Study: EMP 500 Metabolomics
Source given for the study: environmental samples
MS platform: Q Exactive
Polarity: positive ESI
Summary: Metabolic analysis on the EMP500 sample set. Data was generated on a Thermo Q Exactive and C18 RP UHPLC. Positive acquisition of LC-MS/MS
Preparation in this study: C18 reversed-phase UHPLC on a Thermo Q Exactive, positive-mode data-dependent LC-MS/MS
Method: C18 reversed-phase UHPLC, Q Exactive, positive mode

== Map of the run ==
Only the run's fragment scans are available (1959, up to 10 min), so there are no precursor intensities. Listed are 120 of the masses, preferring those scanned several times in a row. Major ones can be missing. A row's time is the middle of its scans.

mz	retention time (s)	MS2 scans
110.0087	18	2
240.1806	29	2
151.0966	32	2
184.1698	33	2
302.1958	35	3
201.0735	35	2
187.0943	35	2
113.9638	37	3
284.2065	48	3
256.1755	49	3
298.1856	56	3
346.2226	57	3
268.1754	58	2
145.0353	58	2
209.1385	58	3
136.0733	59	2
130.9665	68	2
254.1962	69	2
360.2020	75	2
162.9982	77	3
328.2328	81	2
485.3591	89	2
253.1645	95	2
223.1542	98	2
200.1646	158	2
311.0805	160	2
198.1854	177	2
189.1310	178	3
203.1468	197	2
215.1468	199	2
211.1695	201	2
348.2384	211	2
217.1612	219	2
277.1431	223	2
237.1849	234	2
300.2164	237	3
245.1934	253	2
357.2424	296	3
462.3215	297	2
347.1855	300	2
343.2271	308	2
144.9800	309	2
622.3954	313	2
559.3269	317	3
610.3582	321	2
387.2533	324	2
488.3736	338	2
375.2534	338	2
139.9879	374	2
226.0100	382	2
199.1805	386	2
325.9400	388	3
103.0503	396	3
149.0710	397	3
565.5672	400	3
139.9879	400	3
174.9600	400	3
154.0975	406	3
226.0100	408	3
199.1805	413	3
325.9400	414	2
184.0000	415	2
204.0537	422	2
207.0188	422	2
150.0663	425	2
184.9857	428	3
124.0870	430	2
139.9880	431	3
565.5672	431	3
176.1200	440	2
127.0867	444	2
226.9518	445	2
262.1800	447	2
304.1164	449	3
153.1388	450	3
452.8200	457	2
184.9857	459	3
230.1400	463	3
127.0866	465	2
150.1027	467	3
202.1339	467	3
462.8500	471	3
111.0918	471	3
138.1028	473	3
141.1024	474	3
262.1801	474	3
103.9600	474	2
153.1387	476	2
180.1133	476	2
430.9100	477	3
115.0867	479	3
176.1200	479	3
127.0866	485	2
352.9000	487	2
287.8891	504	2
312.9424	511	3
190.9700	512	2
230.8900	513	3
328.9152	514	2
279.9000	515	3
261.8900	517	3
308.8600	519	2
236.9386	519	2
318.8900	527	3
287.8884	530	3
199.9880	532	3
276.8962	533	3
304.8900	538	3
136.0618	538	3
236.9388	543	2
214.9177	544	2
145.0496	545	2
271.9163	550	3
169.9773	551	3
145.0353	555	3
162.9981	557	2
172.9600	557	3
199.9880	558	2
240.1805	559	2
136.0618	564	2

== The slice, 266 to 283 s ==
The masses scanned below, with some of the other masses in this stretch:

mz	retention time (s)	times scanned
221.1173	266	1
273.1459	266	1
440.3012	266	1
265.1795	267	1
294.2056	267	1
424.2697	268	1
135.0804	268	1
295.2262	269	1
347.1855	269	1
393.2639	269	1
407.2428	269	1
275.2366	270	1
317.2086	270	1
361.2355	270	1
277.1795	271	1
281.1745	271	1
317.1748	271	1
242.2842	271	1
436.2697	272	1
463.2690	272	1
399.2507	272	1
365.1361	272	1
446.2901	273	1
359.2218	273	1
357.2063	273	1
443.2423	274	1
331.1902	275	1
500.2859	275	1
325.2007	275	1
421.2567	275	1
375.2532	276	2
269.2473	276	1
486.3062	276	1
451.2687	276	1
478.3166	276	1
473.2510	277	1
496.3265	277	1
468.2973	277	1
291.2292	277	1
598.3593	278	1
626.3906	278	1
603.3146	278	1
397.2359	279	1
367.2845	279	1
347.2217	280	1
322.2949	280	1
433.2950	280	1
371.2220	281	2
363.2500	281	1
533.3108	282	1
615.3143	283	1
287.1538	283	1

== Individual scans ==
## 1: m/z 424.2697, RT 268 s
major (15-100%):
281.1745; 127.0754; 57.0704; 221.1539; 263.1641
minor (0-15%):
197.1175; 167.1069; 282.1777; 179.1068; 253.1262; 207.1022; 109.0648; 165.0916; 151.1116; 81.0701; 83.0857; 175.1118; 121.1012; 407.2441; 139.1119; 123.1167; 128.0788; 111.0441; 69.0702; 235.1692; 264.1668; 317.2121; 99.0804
Composition C23H38NO6+; not identified further. Confidence 0.95.
Peak formulas, by exact mass:
57.0704 C4H9+
127.0754 C7H11O2+
167.1069 C10H15O2+
179.1068 C11H15O2+
197.1175 C11H17O3+
207.1022 C12H15O3+
221.1539 C14H21O2+
263.1641 C16H23O3+
281.1745 C16H25O4+

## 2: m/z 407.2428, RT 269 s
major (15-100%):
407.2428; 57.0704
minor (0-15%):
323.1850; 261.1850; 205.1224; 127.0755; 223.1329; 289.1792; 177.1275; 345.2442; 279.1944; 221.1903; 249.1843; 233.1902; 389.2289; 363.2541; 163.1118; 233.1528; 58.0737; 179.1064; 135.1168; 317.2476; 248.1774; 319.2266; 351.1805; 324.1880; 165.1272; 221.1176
Ion C23H35O6+, likely [M+H]+ of C23H34O6; structure open. Confidence 0.88.
Peak formulas, by exact mass:
57.0704 C4H9+
127.0755 C7H11O2+
177.1275 C12H17O+
205.1224 C13H17O2+
221.1903 C15H25O+
223.1329 C13H19O3+
233.1902 C16H25O+
249.1843 C16H25O2+
261.1850 C17H25O2+
279.1944 C17H27O3+
289.1792 C18H25O3+
323.1850 C18H27O5+ loss of C5H8O
345.2442 C22H33O3+ loss of CH2O3
407.2428 C23H35O6+ (precursor)

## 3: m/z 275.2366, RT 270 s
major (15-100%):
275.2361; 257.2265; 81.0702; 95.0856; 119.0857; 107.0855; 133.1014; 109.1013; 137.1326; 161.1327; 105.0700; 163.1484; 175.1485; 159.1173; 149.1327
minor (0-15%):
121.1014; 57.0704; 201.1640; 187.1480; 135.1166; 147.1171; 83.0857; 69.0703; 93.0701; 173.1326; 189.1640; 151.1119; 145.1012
Composition C19H31O+; not identified further. Confidence 1.00.
Peak formulas, by exact mass:
57.0704 C4H9+
69.0703 C5H9+
81.0702 C6H9+
83.0857 C6H11+
93.0701 C7H9+
95.0856 C7H11+
105.0700 C8H9+
107.0855 C8H11+
109.1013 C8H13+
119.0857 C9H11+
121.1014 C9H13+
133.1014 C10H13+
135.1166 C10H15+
137.1326 C10H17+
145.1012 C11H13+
147.1171 C11H15+
149.1327 C11H17+
151.1119 C10H15O+
159.1173 C12H15+
161.1327 C12H17+
163.1484 C12H19+
173.1326 C13H17+
175.1485 C13H19+
187.1480 C14H19+ loss of C5H12O
189.1640 C14H21+ loss of C5H10O
201.1640 C15H21+ loss of C4H10O
257.2265 C19H29+ loss of H2O
275.2361 C19H31O+ (precursor)

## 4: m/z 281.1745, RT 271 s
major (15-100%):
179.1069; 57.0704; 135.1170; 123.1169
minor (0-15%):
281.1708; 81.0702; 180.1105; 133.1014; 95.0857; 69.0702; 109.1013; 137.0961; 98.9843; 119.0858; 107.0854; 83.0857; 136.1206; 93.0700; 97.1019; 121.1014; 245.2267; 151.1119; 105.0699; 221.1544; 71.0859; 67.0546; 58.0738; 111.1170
Ion C16H25O4+, likely [M+H]+ of C16H24O4; structure open. Confidence 0.93.
Peak formulas, by exact mass:
57.0704 C4H9+
69.0702 C5H9+
81.0702 C6H9+
95.0857 C7H11+
109.1013 C8H13+
119.0858 C9H11+
123.1169 C9H15+
133.1014 C10H13+
135.1170 C10H15+
137.0961 C9H13O+
179.1069 C11H15O2+

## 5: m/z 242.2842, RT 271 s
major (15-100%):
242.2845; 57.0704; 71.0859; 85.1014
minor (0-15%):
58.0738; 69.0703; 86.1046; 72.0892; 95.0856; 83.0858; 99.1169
Composition C16H36N+; not identified further. Confidence 1.00.
Peak formulas, by exact mass:
57.0704 C4H9+
71.0859 C5H11+
85.1014 C6H13+
242.2845 C16H36N+ (precursor)

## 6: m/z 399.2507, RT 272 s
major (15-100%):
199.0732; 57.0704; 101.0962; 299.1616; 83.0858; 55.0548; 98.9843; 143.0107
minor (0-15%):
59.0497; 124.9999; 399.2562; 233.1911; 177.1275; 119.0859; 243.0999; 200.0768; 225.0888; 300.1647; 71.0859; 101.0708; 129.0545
[M+H]+ of C18H39O7P: Tri(butoxyethyl)phosphate, CCCCOCCOP(=O)(OCCOCCCC)OCCOCCCC. Confidence 0.97. Class: Organic phosphoric acids and derivatives.
Possible structures for C18H39O7P [M+H]+ (probability):
97% Tri(butoxyethyl)phosphate, CCCCOCCOP(=O)(OCCOCCCC)OCCOCCCC
3% not listed
Peak formulas, by exact mass:
55.0548 C4H7+
57.0704 C4H9+ from *CCCC
59.0497 C3H7O+
83.0858 C6H11+
98.9843 H4O4P+
101.0962 C6H13O+ from *CCOCCCC
124.9999 C2H6O4P+
143.0107 C2H8O5P+
199.0732 C6H16O5P+
299.1616 C12H28O6P+ from *OP(=O)(OCCOCCCC)OCCOCCCC

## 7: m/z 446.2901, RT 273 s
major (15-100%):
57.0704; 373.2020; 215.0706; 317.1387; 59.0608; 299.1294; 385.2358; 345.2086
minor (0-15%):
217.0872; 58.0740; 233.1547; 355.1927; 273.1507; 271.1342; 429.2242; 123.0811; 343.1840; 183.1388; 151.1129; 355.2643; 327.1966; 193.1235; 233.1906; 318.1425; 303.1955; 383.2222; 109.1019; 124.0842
Ion C26H40NO5+, likely [M+NH4]+ of C26H36O5; structure open. Confidence 0.77.
Peak formulas, by exact mass:
57.0704 C4H9+
109.1019 C8H13+
123.0811 C8H11O+
151.1129 C10H15O+
183.1388 C11H19O2+
193.1235 C12H17O2+
215.0706 C13H11O3+
217.0872 C13H13O3+
233.1547 C15H21O2+
233.1906 C16H25O+
271.1342 C17H19O3+
303.1955 C19H27O3+
317.1387 C18H21O5+
327.1966 C21H27O3+
345.2086 C24H27NO+•
355.2643 C24H35O2+ loss of C2H5NO3
373.2020 C22H29O5+ loss of C4H11N
383.2222 C24H31O4+
385.2358 C24H33O4+ loss of C2H7NO

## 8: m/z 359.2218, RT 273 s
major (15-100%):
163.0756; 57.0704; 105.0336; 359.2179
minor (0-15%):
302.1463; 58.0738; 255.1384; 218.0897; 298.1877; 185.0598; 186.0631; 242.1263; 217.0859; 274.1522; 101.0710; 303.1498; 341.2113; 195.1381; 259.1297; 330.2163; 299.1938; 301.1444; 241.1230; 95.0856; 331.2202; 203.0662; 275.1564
Composition C22H31O4+; not identified further. Confidence 0.98.
Peak formulas, by exact mass:
57.0704 C4H9+
105.0336 C7H5O+
163.0756 C10H11O2+
185.0598 C12H9O2+
255.1384 C17H19O2+
359.2179 C22H31O4+ (precursor)

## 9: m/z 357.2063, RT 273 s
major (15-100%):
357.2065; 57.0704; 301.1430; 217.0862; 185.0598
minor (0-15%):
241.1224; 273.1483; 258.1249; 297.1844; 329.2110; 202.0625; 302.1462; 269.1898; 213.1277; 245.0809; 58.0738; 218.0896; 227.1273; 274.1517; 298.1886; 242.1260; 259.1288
Composition C22H29O4+; not identified further. Confidence 1.00.
Peak formulas, by exact mass:
57.0704 C4H9+
185.0598 C12H9O2+
217.0862 C13H13O3+
241.1224 C16H17O2+
258.1249 C16H18O3+•
273.1483 C17H21O3+ loss of C5H8O
297.1844 C20H25O2+ loss of C2H4O2
301.1430 C18H21O4+ loss of C4H8
329.2110 C21H29O3+ loss of CO
357.2065 C22H29O4+ (precursor)

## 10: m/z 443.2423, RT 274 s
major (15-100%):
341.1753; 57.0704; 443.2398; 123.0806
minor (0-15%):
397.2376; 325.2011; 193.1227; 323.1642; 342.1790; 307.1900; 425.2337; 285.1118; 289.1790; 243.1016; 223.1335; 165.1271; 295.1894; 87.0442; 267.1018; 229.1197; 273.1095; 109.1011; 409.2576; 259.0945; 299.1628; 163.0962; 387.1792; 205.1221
Composition C26H35O6+; not identified further. Confidence 1.00.
Peak formulas, by exact mass:
57.0704 C4H9+
123.0806 C8H11O+
165.1271 C11H17O+
193.1227 C12H17O2+
223.1335 C13H19O3+
243.1016 C15H15O3+
285.1118 C17H17O4+
289.1790 C18H25O3+
307.1900 C18H27O4+
323.1642 C21H23O3+
325.2011 C18H29O5+
341.1753 C21H25O4+
397.2376 C25H33O4+ loss of CH2O2
425.2337 C26H33O5+ loss of H2O
443.2398 C26H35O6+ (precursor)

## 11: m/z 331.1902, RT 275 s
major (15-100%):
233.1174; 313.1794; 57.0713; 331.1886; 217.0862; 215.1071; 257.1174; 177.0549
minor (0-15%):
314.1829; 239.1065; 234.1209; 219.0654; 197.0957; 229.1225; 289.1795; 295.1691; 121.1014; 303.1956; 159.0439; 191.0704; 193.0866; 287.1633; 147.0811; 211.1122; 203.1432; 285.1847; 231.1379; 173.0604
Ion C20H27O4+, likely [M+H]+ of C20H26O4; structure open. Confidence 0.87.
Peak formulas, by exact mass:
121.1014 C9H13+
159.0439 C10H7O2+
177.0549 C10H9O3+
191.0704 C11H11O3+
193.0866 C11H13O3+
197.0957 C14H13O+
215.1071 C14H15O2+
217.0862 C13H13O3+
219.0654 C12H11O4+
229.1225 C15H17O2+
233.1174 C14H17O3+ loss of C6H10O
257.1174 C16H17O3+ loss of C4H10O
289.1795 C18H25O3+ loss of C2H2O
295.1691 C20H23O2+ loss of 2 H2O
303.1956 C19H27O3+ loss of CO
313.1794 C20H25O3+ loss of H2O
331.1886 C20H27O4+ (precursor)

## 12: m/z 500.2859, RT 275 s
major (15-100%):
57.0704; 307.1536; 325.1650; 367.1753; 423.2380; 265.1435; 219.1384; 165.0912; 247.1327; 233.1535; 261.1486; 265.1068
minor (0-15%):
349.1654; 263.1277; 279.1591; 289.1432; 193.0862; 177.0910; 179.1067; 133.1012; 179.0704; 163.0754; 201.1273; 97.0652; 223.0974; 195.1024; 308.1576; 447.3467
Ion formula probably C25H42NO9+. Confidence 0.53.
Peak formulas, by exact mass:
57.0704 C4H9+
97.0652 C6H9O+
133.1012 C10H13+
163.0754 C10H11O2+
165.0912 C10H13O2+
177.0910 C11H13O2+
179.0704 C10H11O3+
179.1067 C11H15O2+
193.0862 C11H13O3+
195.1024 C11H15O3+
201.1273 C14H17O+
219.1384 C14H19O2+
223.0974 C12H15O4+
233.1535 C15H21O2+
247.1327 C15H19O3+
261.1486 C16H21O3+
263.1277 C15H19O4+
265.1068 C14H17O5+
265.1435 C15H21O4+
279.1591 C16H23O4+
307.1536 C17H23O5+
325.1650 C17H25O6+
367.1753 C19H27O7+
423.2380 C23H35O7+ loss of C2H7NO2

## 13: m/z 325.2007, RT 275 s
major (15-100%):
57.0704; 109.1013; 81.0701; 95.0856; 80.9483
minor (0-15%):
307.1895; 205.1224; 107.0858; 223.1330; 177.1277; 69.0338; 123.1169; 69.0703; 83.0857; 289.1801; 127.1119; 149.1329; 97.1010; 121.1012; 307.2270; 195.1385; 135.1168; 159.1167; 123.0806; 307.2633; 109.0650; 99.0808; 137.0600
Composition C18H29O5+; not identified further. Confidence 0.98.
Peak formulas, by exact mass:
57.0704 C4H9+
69.0338 C4H5O+
69.0703 C5H9+
81.0701 C6H9+
83.0857 C6H11+
95.0856 C7H11+
97.1010 C7H13+
99.0808 C6H11O+
107.0858 C8H11+
109.0650 C7H9O+
109.1013 C8H13+
121.1012 C9H13+
123.0806 C8H11O+
123.1169 C9H15+
127.1119 C8H15O+
135.1168 C10H15+
149.1329 C11H17+
159.1167 C12H15+
177.1277 C12H17O+
195.1385 C12H19O2+
205.1224 C13H17O2+
223.1330 C13H19O3+
289.1801 C18H25O3+ loss of 2 H2O
307.1895 C18H27O4+ loss of H2O

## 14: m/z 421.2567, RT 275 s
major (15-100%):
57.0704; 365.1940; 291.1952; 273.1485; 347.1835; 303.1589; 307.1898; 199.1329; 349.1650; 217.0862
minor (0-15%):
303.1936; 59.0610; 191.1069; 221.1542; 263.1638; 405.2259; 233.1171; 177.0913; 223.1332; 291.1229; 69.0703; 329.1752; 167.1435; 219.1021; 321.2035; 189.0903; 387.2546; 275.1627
Ion formula probably C24H37O6+. A better scan would help confirm this. Confidence 0.58.
Peak formulas, by exact mass:
57.0704 C4H9+
69.0703 C5H9+
167.1435 C11H19O+
177.0913 C11H13O2+
189.0903 C12H13O2+
191.1069 C12H15O2+
199.1329 C11H19O3+
217.0862 C13H13O3+
219.1021 C13H15O3+
221.1542 C14H21O2+
223.1332 C13H19O3+
233.1171 C14H17O3+
263.1638 C16H23O3+
273.1485 C17H21O3+
291.1229 C16H19O5+
291.1952 C18H27O3+
303.1589 C18H23O4+
307.1898 C18H27O4+
349.1650 C19H25O6+ loss of C5H12
405.2259 C23H33O6+ loss of CH4

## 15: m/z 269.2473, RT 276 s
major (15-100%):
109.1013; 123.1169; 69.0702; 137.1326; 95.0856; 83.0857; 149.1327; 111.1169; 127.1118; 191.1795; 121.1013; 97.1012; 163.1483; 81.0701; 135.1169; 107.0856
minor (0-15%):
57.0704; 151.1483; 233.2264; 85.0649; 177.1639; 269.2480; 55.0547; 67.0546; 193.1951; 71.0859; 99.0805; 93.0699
Ion C17H33O2+, likely [M+H]+ of C17H32O2; structure open. Confidence 0.86.
Possible structures for C17H32O2 [M+H]+ (probability):
16% CC(O)CC1C(C)(O)CCC2C(C)(C)CCCC21C
84% not listed
Peak formulas, by exact mass:
55.0547 C4H7+
57.0704 C4H9+
67.0546 C5H7+
69.0702 C5H9+
71.0859 C5H11+
81.0701 C6H9+
83.0857 C6H11+
85.0649 C5H9O+
93.0699 C7H9+
95.0856 C7H11+
97.1012 C7H13+
99.0805 C6H11O+
107.0856 C8H11+
109.1013 C8H13+
111.1169 C8H15+
121.1013 C9H13+
123.1169 C9H15+
127.1118 C8H15O+
135.1169 C10H15+
137.1326 C10H17+
151.1483 C11H19+
191.1795 C14H23+
193.1951 C14H25+ loss of C3H8O2
233.2264 C17H29+ loss of 2 H2O
269.2480 C17H33O2+ (precursor)

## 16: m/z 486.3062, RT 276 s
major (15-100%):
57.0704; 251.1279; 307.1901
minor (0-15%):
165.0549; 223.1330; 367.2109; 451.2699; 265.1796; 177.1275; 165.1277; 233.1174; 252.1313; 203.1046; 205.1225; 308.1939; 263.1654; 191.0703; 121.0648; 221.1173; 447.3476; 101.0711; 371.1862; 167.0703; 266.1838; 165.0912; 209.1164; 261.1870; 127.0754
Ion C25H44NO8+, likely [M+NH4]+ of C25H40O8; structure open. Confidence 0.91.
Peak formulas, by exact mass:
57.0704 C4H9+
165.0549 C9H9O3+
165.1277 C11H17O+
177.1275 C12H17O+
205.1225 C13H17O2+
223.1330 C13H19O3+
233.1174 C14H17O3+
251.1279 C14H19O4+
265.1796 C16H25O3+
307.1901 C18H27O4+
367.2109 C20H31O6+
451.2699 C25H39O7+ loss of H2O + NH3

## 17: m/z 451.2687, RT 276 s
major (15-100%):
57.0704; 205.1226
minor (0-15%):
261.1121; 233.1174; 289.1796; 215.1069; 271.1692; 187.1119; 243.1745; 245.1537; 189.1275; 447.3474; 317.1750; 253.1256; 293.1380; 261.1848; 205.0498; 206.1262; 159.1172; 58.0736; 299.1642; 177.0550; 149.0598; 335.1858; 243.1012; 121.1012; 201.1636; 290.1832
Elutes with scan 16, and together they fit one molecule, C25H40O8, as [M+NH4]+ there and [M+H-H2O]+ here. So this ion is probably C25H39O7+.
Peak formulas, by exact mass:
57.0704 C4H9+
187.1119 C13H15O+
205.1226 C13H17O2+
215.1069 C14H15O2+
233.1174 C14H17O3+
243.1745 C17H23O+
261.1121 C15H17O4+
271.1692 C18H23O2+
289.1796 C18H25O3+

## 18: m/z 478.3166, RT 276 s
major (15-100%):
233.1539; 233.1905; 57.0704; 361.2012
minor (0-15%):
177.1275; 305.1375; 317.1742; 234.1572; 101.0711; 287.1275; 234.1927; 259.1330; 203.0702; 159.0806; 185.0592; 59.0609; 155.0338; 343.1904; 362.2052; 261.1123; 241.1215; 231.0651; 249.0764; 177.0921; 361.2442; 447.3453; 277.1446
Ion C27H44NO6+, likely [M+NH4]+ of C27H40O6; structure open. Confidence 0.98.
Peak formulas, by exact mass:
57.0704 C4H9+
177.1275 C12H17O+
233.1539 C15H21O2+
233.1905 C16H25O+
259.1330 C16H19O3+
305.1375 C17H21O5+
317.1742 C19H25O4+
361.2012 C21H29O5+

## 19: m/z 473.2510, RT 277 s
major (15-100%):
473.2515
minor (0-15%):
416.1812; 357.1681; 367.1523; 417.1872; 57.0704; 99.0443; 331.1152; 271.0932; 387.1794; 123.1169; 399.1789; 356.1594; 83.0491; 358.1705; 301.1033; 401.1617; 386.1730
Ion formula probably C25H38NaO7+. Confidence 0.56.
Peak formulas, by exact mass:
57.0704 C4H9+
83.0491 C5H7O+
99.0443 C5H7O2+
123.1169 C9H15+
271.0932 C14H16NaO4+
331.1152 C16H20NaO6+
356.1594 C19H25NaO5+•
357.1681 C19H26NaO5+
399.1789 C21H28NaO6+ loss of C4H10O
416.1812 C21H29NaO7+•
473.2515 C25H38NaO7+ (precursor)

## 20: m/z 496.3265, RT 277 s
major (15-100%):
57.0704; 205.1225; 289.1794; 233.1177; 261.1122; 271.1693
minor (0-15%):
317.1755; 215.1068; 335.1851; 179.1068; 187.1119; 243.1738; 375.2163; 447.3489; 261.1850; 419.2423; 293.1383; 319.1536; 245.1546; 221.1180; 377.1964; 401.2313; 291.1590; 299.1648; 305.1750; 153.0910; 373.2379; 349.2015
Ion C27H46NO7+, likely [M+NH4]+ of C27H42O7; structure open. Confidence 0.95.
Peak formulas, by exact mass:
57.0704 C4H9+
179.1068 C11H15O2+
187.1119 C13H15O+
205.1225 C13H17O2+
215.1068 C14H15O2+
233.1177 C14H17O3+
243.1738 C17H23O+
261.1122 C15H17O4+
261.1850 C17H25O2+
271.1693 C18H23O2+
289.1794 C18H25O3+
293.1383 C16H21O5+
335.1851 C19H27O5+
419.2423 C24H35O6+

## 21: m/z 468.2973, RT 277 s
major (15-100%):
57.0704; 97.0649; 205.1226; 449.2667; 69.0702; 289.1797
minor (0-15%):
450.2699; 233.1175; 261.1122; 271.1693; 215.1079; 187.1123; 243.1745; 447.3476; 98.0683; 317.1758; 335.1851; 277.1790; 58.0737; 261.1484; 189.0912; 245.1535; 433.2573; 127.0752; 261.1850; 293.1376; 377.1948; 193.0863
Ion C25H42NO7+, likely [M+NH4]+ of C25H38O7; structure open. Confidence 0.85.
Peak formulas, by exact mass:
57.0704 C4H9+
69.0702 C5H9+
97.0649 C6H9O+
187.1123 C13H15O+
205.1226 C13H17O2+
215.1079 C14H15O2+
233.1175 C14H17O3+
243.1745 C17H23O+
289.1797 C18H25O3+
335.1851 C19H27O5+

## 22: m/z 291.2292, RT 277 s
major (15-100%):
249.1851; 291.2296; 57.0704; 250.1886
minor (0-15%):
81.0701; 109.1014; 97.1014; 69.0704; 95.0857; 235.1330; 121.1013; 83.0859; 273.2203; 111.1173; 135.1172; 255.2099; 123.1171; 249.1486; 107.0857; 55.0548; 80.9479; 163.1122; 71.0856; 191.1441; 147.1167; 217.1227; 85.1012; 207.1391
Elutes with scan 15, and together they fit one molecule, C17H32O2, as [M+H]+ there and [M+Na]+ here. That would make the ion C17H32NaO2+.

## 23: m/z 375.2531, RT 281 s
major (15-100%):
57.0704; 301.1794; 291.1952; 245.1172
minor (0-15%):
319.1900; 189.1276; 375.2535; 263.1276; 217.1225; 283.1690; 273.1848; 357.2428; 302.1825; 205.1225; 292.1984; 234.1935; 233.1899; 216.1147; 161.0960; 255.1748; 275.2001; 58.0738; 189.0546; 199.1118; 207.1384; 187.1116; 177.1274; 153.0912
Composition C23H35O4+; not identified further. Confidence 0.99.
Peak formulas, by exact mass:
57.0704 C4H9+
189.1276 C13H17O+
205.1225 C13H17O2+
217.1225 C14H17O2+
245.1172 C15H17O3+
263.1276 C15H19O4+
273.1848 C18H25O2+
291.1952 C18H27O3+ loss of C5H8O
301.1794 C19H25O3+ loss of C4H10O
319.1900 C19H27O4+ loss of C4H8
357.2428 C23H33O3+ loss of H2O
375.2535 C23H35O4+ (precursor)

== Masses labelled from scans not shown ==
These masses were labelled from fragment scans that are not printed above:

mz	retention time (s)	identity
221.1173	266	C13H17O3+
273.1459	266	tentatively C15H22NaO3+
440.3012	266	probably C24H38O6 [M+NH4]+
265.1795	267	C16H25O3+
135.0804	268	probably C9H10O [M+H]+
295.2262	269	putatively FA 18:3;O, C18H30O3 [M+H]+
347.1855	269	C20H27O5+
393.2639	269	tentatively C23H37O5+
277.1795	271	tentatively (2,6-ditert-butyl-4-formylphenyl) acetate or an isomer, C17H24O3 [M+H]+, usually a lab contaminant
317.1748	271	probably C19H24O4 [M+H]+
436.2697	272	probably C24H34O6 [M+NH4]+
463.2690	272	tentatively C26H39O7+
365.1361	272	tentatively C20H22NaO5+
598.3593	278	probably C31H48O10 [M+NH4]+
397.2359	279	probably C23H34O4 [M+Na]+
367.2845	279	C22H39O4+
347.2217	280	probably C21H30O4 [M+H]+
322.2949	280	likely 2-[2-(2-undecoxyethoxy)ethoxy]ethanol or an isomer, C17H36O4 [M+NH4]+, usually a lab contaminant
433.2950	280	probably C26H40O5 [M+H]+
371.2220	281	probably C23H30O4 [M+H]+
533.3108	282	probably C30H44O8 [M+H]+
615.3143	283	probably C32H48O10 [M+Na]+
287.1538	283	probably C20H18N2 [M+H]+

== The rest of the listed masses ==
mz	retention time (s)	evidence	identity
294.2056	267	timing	probably [M+NH4]+ of the molecule that gives 277.1795 (tentatively (2,6-ditert-butyl-4-formylphenyl) acetate or an isomer), usually a lab contaminant
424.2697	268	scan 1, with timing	probably [M+NH4]+ of the molecule that gives 407.2428 (C23H34O6)
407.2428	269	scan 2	probably C23H34O6 [M+H]+
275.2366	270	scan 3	C19H31O+
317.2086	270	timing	probably [M+Na]+ of the molecule that gives 295.2262 (putatively FA 18:3;O)
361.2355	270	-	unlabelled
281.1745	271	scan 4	probably C16H24O4 [M+H]+
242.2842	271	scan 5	C16H36N+
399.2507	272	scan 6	Tri(butoxyethyl)phosphate, C18H39O7P [M+H]+, usually a lab contaminant
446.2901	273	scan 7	probably C26H36O5 [M+NH4]+
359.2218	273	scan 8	C22H31O4+
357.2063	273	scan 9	C22H29O4+
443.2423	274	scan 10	C26H35O6+
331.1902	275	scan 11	probably C20H26O4 [M+H]+
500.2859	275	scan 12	tentatively C25H42NO9+
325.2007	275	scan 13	C18H29O5+
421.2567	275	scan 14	tentatively C24H37O6+
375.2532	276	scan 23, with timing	probably [M+H]+ of the molecule that gives 397.2359 (C23H34O4)
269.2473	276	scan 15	probably C17H32O2 [M+H]+
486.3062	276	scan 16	probably C25H40O8 [M+NH4]+
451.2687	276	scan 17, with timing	probably [M+H-H2O]+ of the molecule that gives 486.3062 (C25H40O8)
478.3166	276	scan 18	probably C27H40O6 [M+NH4]+
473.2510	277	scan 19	tentatively C25H38NaO7+
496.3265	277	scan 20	probably C27H42O7 [M+NH4]+
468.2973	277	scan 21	probably C25H38O7 [M+NH4]+
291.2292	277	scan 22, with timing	probably [M+Na]+ of the molecule that gives 269.2473 (C17H32O2)
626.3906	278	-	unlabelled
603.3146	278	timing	probably [M+Na]+ of the molecule that gives 598.3593 (C31H48O10)
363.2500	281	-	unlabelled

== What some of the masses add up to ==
- At 269 s, 2 masses probably come from one molecule, putatively FA 18:3;O (C18H30O3): 295.2262 [M+H]+ and 317.2086 [M+Na]+.
- At 269 s, 2 masses probably come from one molecule, C23H34O6: 407.2428 [M+H]+ and 424.2697 [M+NH4]+.
- At 271 s, 2 masses probably come from one molecule, tentatively (2,6-ditert-butyl-4-formylphenyl) acetate or an isomer (C17H24O3), usually a lab contaminant: 277.1795 [M+H]+ and 294.2056 [M+NH4]+.
- At 276 s, 2 masses probably come from one molecule, C17H32O2: 269.2473 [M+H]+ and 291.2292 [M+Na]+.
- At 276 s, 2 masses probably come from one molecule, C25H40O8: 486.3062 [M+NH4]+ and 451.2687 [M+H-H2O]+.
- At 278 s, 2 masses probably come from one molecule, C31H48O10: 598.3593 [M+NH4]+ and 603.3146 [M+Na]+.
- At 279 s, 2 masses probably come from one molecule, C23H34O4: 397.2359 [M+Na]+ and 375.2532 [M+H]+.